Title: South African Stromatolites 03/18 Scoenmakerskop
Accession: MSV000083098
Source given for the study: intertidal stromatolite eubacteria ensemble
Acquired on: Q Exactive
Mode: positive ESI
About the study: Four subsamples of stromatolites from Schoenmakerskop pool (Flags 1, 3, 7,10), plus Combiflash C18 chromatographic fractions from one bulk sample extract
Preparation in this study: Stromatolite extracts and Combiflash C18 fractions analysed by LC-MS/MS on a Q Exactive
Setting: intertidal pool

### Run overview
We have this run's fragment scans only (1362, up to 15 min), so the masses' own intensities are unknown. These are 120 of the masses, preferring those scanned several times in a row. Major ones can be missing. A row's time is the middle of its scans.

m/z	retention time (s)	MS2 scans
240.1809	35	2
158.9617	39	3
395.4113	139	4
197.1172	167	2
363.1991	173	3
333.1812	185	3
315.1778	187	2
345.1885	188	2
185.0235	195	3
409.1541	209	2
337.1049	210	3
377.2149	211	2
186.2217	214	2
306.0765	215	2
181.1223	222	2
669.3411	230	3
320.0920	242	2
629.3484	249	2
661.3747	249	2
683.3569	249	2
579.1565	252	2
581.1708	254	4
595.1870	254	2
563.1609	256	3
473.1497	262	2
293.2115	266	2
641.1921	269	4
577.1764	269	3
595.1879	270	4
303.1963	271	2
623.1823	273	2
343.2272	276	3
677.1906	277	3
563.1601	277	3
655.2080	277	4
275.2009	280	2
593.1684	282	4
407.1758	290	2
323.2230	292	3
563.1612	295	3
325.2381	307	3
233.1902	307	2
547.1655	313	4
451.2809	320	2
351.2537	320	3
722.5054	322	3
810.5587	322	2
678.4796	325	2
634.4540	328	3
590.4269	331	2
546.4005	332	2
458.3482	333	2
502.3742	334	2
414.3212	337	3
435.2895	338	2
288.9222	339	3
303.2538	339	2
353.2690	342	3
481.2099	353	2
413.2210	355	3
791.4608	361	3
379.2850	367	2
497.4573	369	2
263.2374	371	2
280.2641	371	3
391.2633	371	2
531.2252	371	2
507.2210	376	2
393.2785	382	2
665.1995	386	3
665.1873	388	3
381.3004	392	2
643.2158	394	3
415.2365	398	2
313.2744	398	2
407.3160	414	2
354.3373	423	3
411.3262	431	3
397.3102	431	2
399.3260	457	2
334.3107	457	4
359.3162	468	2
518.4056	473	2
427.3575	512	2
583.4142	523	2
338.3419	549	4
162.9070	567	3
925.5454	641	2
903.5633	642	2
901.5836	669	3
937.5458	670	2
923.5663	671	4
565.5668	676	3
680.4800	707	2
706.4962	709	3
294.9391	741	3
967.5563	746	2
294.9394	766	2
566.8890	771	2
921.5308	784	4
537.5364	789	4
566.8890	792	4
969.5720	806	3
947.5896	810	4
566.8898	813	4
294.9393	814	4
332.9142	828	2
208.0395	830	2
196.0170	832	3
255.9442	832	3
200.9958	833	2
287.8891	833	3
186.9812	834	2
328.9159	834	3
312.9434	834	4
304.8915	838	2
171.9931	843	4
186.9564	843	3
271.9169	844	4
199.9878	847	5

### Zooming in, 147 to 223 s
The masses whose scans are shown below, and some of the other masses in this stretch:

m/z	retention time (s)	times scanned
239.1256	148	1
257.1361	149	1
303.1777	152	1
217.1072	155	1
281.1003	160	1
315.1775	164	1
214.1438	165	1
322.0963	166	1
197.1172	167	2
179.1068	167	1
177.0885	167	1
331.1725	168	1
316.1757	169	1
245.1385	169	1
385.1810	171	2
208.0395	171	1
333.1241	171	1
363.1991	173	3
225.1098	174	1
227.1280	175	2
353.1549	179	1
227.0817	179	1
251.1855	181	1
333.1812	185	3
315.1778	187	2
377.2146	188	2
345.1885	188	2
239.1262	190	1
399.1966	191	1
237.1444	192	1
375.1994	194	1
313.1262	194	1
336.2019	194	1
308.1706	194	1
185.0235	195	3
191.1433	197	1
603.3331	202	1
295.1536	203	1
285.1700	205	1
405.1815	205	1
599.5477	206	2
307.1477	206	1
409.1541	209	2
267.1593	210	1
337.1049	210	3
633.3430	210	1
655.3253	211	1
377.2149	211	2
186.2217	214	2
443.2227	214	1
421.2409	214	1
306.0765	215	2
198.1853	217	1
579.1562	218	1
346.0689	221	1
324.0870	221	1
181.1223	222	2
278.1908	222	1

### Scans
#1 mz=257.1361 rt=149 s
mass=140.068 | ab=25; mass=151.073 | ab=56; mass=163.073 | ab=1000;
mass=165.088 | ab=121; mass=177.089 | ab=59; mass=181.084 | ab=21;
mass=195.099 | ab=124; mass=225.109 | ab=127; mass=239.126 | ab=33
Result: Losses from the precursor: CH4O to 225.109. Formula candidates: C11H22NaO5+, score 0.43. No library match.

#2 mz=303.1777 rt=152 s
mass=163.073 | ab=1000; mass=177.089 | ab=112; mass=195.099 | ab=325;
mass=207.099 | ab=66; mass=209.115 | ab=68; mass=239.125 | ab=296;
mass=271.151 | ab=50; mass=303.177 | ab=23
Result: Tentative composition C11H23N6O4+. (p = 0.69).
Peak assignments:
  303.177 C11H23N6O4+ precursor
  271.151 C10H19N6O3+ (CH4O lost)
  239.125 C9H15N6O2+
  209.115 C8H13N6O+
  207.099 C8H11N6O+
  163.073 C6H7N6+

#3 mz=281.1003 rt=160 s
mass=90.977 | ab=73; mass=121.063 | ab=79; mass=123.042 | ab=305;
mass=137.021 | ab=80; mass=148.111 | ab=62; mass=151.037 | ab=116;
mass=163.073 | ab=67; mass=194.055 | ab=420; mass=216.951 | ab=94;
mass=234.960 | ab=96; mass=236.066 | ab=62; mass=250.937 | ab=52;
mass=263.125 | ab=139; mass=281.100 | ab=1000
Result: Tentative composition C12H18NaO6+. Another ion of the same compound would help confirm this. (p = 0.62).
Peak assignments:
  281.100 C12H18NaO6+ precursor
  236.066 C10H13NaO5+•
  163.073 C8H12NaO2+
  151.037 C6H8NaO3+
  137.021 C5H6NaO3+
  123.042 C5H8NaO2+
  121.063 C6H10NaO+

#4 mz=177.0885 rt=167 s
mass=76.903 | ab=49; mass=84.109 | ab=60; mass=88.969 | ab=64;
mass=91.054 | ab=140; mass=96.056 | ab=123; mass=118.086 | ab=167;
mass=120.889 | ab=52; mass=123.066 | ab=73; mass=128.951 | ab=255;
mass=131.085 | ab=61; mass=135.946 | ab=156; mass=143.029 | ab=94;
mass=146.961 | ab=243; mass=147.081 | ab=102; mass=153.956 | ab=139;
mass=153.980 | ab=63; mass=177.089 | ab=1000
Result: By mass alone: 118.086 C5H12NO2+, 96.056 C4H6N3+. Formula: undetermined. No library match.

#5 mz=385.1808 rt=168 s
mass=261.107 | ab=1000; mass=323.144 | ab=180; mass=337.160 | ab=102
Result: Tentative composition C13H26N6NaO6+. (p = 0.67).
Possible structures for C13H26N6O6 [M+Na]+ (probability):
  COCN(COC)c1nc(N(CO)CO)nc(N(COC)COC)n1 0.32
  COCN(CO)c1nc(N(CO)COC)nc(N(COC)COC)n1 0.12
  not listed 0.56
Peak assignments:
  337.160 C12H22N6NaO4+ (CH4O2 lost)
  323.144 C11H20N6NaO4+ (C2H6O2 lost)
  261.107 C8H15N5O5+•

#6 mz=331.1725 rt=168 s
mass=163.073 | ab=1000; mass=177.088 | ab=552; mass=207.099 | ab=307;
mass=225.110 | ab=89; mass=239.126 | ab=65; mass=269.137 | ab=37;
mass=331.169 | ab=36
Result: Tentative composition C12H23N6O5+. (p = 0.78).
Possible structures (probability):
  COCN(COC)c1nc(NC=O)nc(N(COC)COC)n1 as [M+H]+ 0.08
  COCN(CO)c1nc(N(CO)COC)nc(N(CO)COC)n1 as [M+H-H2O]+ 0.06
  COCN(CO)c1nc(N(CO)CO)nc(N(COC)COC)n1 as [M+H-H2O]+ 0.03
  not listed 0.83
Peak assignments:
  239.126 C9H15N6O2+ (C3H8O3 lost)
  225.110 C8H13N6O2+
  177.088 C7H9N6+
  163.073 C6H7N6+

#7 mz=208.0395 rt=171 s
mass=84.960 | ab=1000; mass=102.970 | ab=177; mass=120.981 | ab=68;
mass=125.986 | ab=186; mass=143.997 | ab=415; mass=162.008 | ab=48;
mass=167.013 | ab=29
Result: Reads as calcium adduct ion (CaC7H10N3O2+). (p = 0.80)

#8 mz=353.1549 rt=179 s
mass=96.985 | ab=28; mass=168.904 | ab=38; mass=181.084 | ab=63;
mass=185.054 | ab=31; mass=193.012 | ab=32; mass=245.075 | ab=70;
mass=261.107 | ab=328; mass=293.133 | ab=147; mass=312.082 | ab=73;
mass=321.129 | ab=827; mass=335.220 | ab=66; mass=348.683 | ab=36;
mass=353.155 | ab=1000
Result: Losses from the precursor: CH4O to 321.129, C2H4O2 to 293.133. Formula: undetermined. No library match.

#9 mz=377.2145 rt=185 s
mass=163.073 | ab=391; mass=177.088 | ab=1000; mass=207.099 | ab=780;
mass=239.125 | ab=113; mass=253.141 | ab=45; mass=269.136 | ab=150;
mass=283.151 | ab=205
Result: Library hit: COCN(CO)c1nc(N(COC)COC)nc(N(COC)COC)n1; C14H28N6O6; [M+H]+.
Peak assignments:
  283.151 C11H19N6O3+
  207.099 C8H11N6O+
  177.088 C7H9N6+
  163.073 C6H7N6+

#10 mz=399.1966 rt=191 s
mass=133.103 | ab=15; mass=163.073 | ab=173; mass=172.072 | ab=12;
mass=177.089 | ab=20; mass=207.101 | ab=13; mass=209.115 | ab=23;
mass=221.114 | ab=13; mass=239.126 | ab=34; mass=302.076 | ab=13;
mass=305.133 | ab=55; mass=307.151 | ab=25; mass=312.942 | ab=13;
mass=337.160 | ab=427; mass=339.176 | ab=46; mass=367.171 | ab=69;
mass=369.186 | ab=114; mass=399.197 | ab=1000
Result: Elutes with scan 9, and the two masses fit one molecule, C14H28N6O6, as [M+H]+ there and [M+Na]+ here. Likely COCN(CO)c1nc(N(COC)COC)nc(N(COC)COC)n1 (C14H28N6O6, [M+Na]+). (p = 0.79).
Possible structures for C14H28N6O6 [M+Na]+ (probability):
  COCN(CO)c1nc(N(COC)COC)nc(N(COC)COC)n1 0.79
  COCN(COC)c1nc(N(COC)COC)nc(N(COC)OC)n1 0.06
  not listed 0.15
Peak assignments:
  399.197 C14H28N6NaO6+ precursor
  369.186 C13H26N6NaO5+ (CH2O lost)
  367.171 C13H24N6NaO5+ (CH4O lost)
  339.176 C12H24N6NaO4+ (C2H4O2 lost)
  337.160 C12H22N6NaO4+ (C2H6O2 lost)

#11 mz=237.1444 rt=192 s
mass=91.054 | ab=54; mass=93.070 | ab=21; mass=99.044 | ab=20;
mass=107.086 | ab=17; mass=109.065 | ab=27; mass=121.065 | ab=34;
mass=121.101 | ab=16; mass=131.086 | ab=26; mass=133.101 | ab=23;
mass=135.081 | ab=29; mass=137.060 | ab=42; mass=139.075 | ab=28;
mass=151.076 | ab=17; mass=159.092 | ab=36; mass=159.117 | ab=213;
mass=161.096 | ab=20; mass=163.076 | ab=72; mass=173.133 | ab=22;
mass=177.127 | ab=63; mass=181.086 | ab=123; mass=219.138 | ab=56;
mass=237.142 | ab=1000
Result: By mass alone: 99.044 C5H7O2+. Formula: undetermined. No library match.

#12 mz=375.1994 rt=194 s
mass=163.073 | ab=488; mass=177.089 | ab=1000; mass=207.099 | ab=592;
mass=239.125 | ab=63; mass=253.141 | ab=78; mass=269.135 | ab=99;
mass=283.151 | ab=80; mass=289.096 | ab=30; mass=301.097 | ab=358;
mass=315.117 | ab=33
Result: Ion C14H27N6O6+, likely [M+H]+ of C14H26N6O6; structure open. (p = 0.75).
Possible structures for C14H26N6O6 [M+H]+ (probability):
  COCN(CO)c1nc(N(COC)COC)nc(N(COC)C(C)=O)n1 0.12
  COCN(C=O)c1nc(N(COC)COC)nc(N(COC)COC)n1 0.06
  not listed 0.82
Peak assignments:
  283.151 C11H19N6O3+ (C3H8O3 lost)
  269.135 C10H17N6O3+
  253.141 C10H17N6O2+
  177.089 C7H9N6+
  163.073 C6H7N6+

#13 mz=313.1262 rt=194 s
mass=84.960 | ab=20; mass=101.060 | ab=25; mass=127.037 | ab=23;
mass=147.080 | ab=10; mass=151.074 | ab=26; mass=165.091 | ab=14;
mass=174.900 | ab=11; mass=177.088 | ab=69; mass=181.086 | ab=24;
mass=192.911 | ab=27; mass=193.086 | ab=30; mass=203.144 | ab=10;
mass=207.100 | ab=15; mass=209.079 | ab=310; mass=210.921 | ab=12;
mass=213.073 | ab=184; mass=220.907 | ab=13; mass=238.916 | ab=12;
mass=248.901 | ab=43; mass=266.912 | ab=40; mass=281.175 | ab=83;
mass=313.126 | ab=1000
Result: Ion C13H22NaO7+, likely [M+Na]+ of C13H22O7; structure open. (p = 0.79).
Possible structures for C13H22O7 [M+Na]+ (probability):
  COC(=O)CC(C)OC(=O)CC(C)OC(=O)CC(C)O 0.39
  not listed 0.61
Peak assignments:
  313.126 C13H22NaO7+ precursor
  213.073 C8H14NaO5+
  209.079 C9H14NaO4+
  207.100 C10H16NaO3+
  193.086 C11H13O3+
  181.086 C10H13O3+
  177.088 C9H14NaO2+
  165.091 C10H13O2+
  151.074 C7H12NaO2+
  127.037 C4H8NaO3+
  101.060 C5H9O2+

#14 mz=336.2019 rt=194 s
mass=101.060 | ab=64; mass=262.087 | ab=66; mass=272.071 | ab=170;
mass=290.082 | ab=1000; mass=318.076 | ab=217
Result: The ion is C15H30NO7+. This scan alone may not settle the call. Some main peaks are unassigned, so the spectrum may be mixed.

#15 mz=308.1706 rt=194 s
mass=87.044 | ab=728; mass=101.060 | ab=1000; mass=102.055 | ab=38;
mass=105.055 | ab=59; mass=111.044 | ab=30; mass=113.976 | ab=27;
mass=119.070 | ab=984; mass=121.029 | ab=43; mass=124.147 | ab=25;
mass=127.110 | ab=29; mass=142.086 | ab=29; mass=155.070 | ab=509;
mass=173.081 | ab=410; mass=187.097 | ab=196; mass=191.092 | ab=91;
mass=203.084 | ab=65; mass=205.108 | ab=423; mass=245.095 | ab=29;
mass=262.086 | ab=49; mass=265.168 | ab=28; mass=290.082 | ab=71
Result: Appears at about the same time as scan 13, and the two masses fit one molecule, C13H22O7, as [M+Na]+ there and [M+NH4]+ here. [M+NH4]+ of C13H22O7; best candidate, uncertain: COC(=O)CC(C)OC(=O)CC(C)OC(=O)CC(C)O. (p = 0.51). Class: Carboxylic acids and derivatives.
Possible structures for C13H22O7 [M+NH4]+ (probability):
  COC(=O)CC(C)OC(=O)CC(C)OC(=O)CC(C)O 0.51
  not listed 0.49
Peak assignments:
  205.108 C9H17O5+
  191.092 C8H15O5+
  187.097 C9H15O4+
  173.081 C8H13O4+
  155.070 C8H11O3+
  121.029 C7H5O2+
  119.070 C5H11O3+
  105.055 C4H9O3+
  101.060 C5H9O2+
  87.044 C4H7O2+

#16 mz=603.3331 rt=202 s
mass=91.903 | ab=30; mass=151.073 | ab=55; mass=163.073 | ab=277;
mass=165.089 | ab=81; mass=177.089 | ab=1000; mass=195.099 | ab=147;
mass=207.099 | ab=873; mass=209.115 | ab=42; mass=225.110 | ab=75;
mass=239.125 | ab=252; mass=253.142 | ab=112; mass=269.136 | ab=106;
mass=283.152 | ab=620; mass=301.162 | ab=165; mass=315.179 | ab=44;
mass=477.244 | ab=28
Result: Formula: undetermined. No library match.

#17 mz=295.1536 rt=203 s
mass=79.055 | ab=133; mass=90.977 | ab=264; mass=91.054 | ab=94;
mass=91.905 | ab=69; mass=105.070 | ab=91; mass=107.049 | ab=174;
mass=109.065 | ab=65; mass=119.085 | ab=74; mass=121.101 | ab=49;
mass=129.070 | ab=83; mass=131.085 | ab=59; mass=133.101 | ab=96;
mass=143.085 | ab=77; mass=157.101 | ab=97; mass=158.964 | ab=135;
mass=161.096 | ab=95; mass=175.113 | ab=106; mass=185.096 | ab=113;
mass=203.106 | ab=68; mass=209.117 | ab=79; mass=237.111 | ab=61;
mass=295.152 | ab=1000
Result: Losses from the precursor: C6H10O5 to 133.101. By mass alone: 157.101 C12H13+, 143.085 C11H11+, 133.101 C10H13+, 129.070 C10H9+, 121.101 C9H13+, 119.085 C9H11+, 109.065 C7H9O+, 107.049 C7H7O+, 105.070 C8H9+, 91.054 C7H7+, 79.055 C6H7+. Formula: undetermined. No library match.

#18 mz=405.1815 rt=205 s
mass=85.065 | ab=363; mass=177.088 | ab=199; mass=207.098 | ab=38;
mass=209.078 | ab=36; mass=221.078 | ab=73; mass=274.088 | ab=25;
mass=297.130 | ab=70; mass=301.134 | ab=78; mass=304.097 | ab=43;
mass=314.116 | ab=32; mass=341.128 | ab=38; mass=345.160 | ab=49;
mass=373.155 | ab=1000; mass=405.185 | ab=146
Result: Tentative composition C24H25N2O4+. (p = 0.65).
Peak assignments:
  405.185 C24H25N2O4+ precursor
  373.155 C23H21N2O3+ (CH4O lost)
  345.160 C22H21N2O2+ (C2H4O2 lost)
  304.097 C19H14NO3+
  301.134 C20H17N2O+
  85.065 C5H9O+

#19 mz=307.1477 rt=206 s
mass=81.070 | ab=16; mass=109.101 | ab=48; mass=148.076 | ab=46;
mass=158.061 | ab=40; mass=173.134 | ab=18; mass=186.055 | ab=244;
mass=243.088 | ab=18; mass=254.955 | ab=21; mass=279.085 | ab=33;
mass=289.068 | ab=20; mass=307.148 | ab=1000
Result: Formula candidates: C16H23N2O2S+, score 0.74. If right, neutral C16H22N2O2S, [M+H]+. Assuming C16H23N2O2S+: fragments: 186.055 C11H8NO2+, 158.061 C10H8NO+, 148.076 C9H10NO+, 109.101 C8H13+, 81.070 C6H9+. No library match.

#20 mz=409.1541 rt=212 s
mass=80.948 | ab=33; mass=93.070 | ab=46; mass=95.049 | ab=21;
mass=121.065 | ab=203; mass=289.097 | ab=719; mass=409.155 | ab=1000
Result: Tentative composition C26H21N2O3+. (p = 0.74).
Peak assignments:
  409.155 C26H21N2O3+ precursor
  289.097 C18H13N2O2+
  121.065 C8H9O+
  93.070 C7H9+

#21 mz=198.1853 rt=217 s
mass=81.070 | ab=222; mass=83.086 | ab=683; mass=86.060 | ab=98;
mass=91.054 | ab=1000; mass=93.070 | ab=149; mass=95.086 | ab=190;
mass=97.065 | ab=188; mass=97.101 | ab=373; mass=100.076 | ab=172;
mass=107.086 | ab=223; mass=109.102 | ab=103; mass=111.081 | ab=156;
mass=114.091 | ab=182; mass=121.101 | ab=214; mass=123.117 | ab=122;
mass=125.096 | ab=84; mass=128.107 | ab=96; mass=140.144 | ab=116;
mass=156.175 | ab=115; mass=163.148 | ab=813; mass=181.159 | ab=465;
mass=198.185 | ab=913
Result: The ion is C12H24NO+. (p = 1.00).
Peak assignments:
  198.185 C12H24NO+ precursor
  181.159 C12H21O+ (NH3 lost)
  163.148 C12H19+ (H2O + NH3 lost)
  156.175 C10H22N+ (C2H2O lost)
  140.144 C9H18N+ (C3H6O lost)
  128.107 C7H14NO+ (C5H10 lost)
  125.096 C8H13O+ (C4H11N lost)
  123.117 C9H15+ (C3H9NO lost)
  121.101 C9H13+
  114.091 C6H12NO+ (C6H12 lost)
  111.081 C7H11O+ (C5H13N lost)
  109.102 C8H13+ (C4H11NO lost)
  107.086 C8H11+
  100.076 C5H10NO+ (C7H14 lost)
  97.101 C7H13+
  97.065 C6H9O+
  95.086 C7H11+
  93.070 C7H9+
  91.054 C7H7+
  86.060 C4H8NO+
  83.086 C6H11+
  81.070 C6H9+

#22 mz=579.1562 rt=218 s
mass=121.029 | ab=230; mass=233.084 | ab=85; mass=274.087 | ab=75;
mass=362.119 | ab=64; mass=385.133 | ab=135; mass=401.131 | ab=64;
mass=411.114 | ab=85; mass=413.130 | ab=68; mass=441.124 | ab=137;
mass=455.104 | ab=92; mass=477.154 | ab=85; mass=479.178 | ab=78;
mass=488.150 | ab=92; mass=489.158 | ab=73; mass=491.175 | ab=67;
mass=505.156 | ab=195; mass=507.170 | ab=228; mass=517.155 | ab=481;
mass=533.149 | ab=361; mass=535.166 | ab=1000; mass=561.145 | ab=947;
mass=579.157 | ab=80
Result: Ion C36H23N2O6+, likely [M+H]+ of C36H22N2O6; structure open. (p = 0.94).
Peak assignments:
  579.157 C36H23N2O6+ precursor
  561.145 C36H21N2O5+ (H2O lost)
  535.166 C35H23N2O4+ (CO2 lost)
  533.149 C35H21N2O4+ (CH2O2 lost)
  517.155 C35H21N2O3+ (CH2O3 lost)
  507.170 C34H23N2O3+ (C2O3 lost)
  505.156 C34H21N2O3+ (C2H2O3 lost)
  491.175 C34H23N2O2+ (C2O4 lost)
  479.178 C33H23N2O2+ (C3O4 lost)
  455.104 C29H15N2O4+
  441.124 C29H17N2O3+
  413.130 C28H17N2O2+
  411.114 C28H15N2O2+
  401.131 C27H17N2O2+
  385.133 C27H17N2O+
  362.119 C25H16NO2+
  274.087 C18H12NO2+
  121.029 C7H5O2+

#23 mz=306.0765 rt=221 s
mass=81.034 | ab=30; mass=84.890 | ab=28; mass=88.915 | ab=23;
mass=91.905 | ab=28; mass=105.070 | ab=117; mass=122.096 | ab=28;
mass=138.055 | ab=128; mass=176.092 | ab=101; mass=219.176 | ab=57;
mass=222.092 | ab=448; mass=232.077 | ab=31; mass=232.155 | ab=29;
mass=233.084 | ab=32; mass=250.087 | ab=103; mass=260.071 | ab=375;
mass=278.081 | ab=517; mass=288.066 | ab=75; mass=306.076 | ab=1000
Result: Ion C18H12NO4+, likely [M+H]+ of C18H11NO4; structure open. (p = 0.91).
Peak assignments:
  306.076 C18H12NO4+ precursor
  288.066 C18H10NO3+ (H2O lost)
  278.081 C17H12NO3+ (CO lost)
  260.071 C17H10NO2+ (CH2O2 lost)
  250.087 C16H12NO2+ (C2O2 lost)
  232.077 C16H10NO+ (C2H2O3 lost)
  222.092 C15H12NO+ (C3O3 lost)
  81.034 C5H5O+

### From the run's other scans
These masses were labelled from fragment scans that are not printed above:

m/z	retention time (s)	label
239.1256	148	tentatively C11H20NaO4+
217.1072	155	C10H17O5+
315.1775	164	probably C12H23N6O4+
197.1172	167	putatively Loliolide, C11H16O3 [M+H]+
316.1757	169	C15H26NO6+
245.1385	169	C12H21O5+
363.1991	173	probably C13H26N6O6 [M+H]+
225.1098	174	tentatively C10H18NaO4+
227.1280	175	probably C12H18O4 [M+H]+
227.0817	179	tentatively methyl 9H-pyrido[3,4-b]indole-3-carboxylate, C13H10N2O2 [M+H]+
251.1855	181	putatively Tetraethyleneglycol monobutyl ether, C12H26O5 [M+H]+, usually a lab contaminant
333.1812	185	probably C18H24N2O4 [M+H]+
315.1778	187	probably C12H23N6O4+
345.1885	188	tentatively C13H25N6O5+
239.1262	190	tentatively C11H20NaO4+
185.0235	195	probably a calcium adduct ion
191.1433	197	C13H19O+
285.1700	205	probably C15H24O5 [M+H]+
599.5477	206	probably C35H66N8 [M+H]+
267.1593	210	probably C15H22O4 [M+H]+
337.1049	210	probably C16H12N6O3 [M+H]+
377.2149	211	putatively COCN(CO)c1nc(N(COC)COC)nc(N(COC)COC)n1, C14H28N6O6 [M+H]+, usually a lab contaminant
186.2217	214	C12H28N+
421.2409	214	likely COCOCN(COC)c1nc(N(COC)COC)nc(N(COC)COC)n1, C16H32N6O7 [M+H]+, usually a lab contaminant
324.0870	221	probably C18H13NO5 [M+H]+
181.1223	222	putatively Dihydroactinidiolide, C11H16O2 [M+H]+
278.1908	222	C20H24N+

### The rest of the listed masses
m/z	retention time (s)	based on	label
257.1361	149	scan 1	unlabelled
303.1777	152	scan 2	tentatively C11H23N6O4+
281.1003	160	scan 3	tentatively C12H18NaO6+
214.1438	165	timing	probably [M+NH4]+ of the molecule that gives 197.1172 (putatively Loliolide)
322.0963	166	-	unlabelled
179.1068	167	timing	probably [M+H-H2O]+ of the molecule that gives 197.1172 (putatively Loliolide)
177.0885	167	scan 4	unlabelled
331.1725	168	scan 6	tentatively C12H23N6O5+
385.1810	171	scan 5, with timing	probably [M+Na]+ of the molecule that gives 363.1991 (C13H26N6O6)
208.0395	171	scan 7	probably a calcium adduct ion
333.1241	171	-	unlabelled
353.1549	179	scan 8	unlabelled
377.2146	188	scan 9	putatively COCN(CO)c1nc(N(COC)COC)nc(N(COC)COC)n1, C14H28N6O6 [M+H]+, usually a lab contaminant
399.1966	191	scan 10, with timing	probably [M+Na]+ of the molecule that gives 377.2146 (putatively COCN(CO)c1nc(N(COC)COC)nc(N(COC)COC)n1), usually a lab contaminant
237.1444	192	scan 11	unlabelled
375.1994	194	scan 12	probably C14H26N6O6 [M+H]+
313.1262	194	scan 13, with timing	probably [M+Na]+ of the molecule that gives 308.1706 (tentatively COC(=O)CC(C)OC(=O)CC(C)OC(=O)CC(C)O)
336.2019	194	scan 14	probably C15H30NO7+ (the spectrum may be mixed)
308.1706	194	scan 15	tentatively COC(=O)CC(C)OC(=O)CC(C)OC(=O)CC(C)O, C13H22O7 [M+NH4]+
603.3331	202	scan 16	unlabelled
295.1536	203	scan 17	unlabelled
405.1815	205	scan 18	tentatively C24H25N2O4+
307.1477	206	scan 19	unlabelled
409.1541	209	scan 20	tentatively C26H21N2O3+
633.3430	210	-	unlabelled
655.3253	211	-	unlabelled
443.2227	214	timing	probably [M+Na]+ of the molecule that gives 421.2409 (likely COCOCN(COC)c1nc(N(COC)COC)nc(N(COC)COC)n1), usually a lab contaminant
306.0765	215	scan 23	probably C18H11NO4 [M+H]+
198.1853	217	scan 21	C12H24NO+
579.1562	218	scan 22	probably C36H22N2O6 [M+H]+
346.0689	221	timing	probably [M+Na]+ of the molecule that gives 324.0870 (C18H13NO5)

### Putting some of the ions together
- At 167 s, 3 masses probably come from one molecule, putatively Loliolide (C11H16O3): 197.1172 [M+H]+, 214.1438 [M+NH4]+ and 179.1068 [M+H-H2O]+.
- At 173 s, 2 masses probably come from one molecule, C13H26N6O6: 363.1991 [M+H]+ and 385.1810 [M+Na]+.
- At 188 s, 2 masses probably come from one molecule, putatively COCN(CO)c1nc(N(COC)COC)nc(N(COC)COC)n1 (C14H28N6O6), usually a lab contaminant: 377.2146 [M+H]+ and 399.1966 [M+Na]+.
- At 194 s, 2 masses probably come from one molecule, tentatively COC(=O)CC(C)OC(=O)CC(C)OC(=O)CC(C)O (C13H22O7): 308.1706 [M+NH4]+ and 313.1262 [M+Na]+.
- At 214 s, 2 masses probably come from one molecule, likely COCOCN(COC)c1nc(N(COC)COC)nc(N(COC)COC)n1 (C16H32N6O7), usually a lab contaminant: 421.2409 [M+H]+ and 443.2227 [M+Na]+.
- At 221 s, 2 masses probably come from one molecule, C18H13NO5: 324.0870 [M+H]+ and 346.0689 [M+Na]+.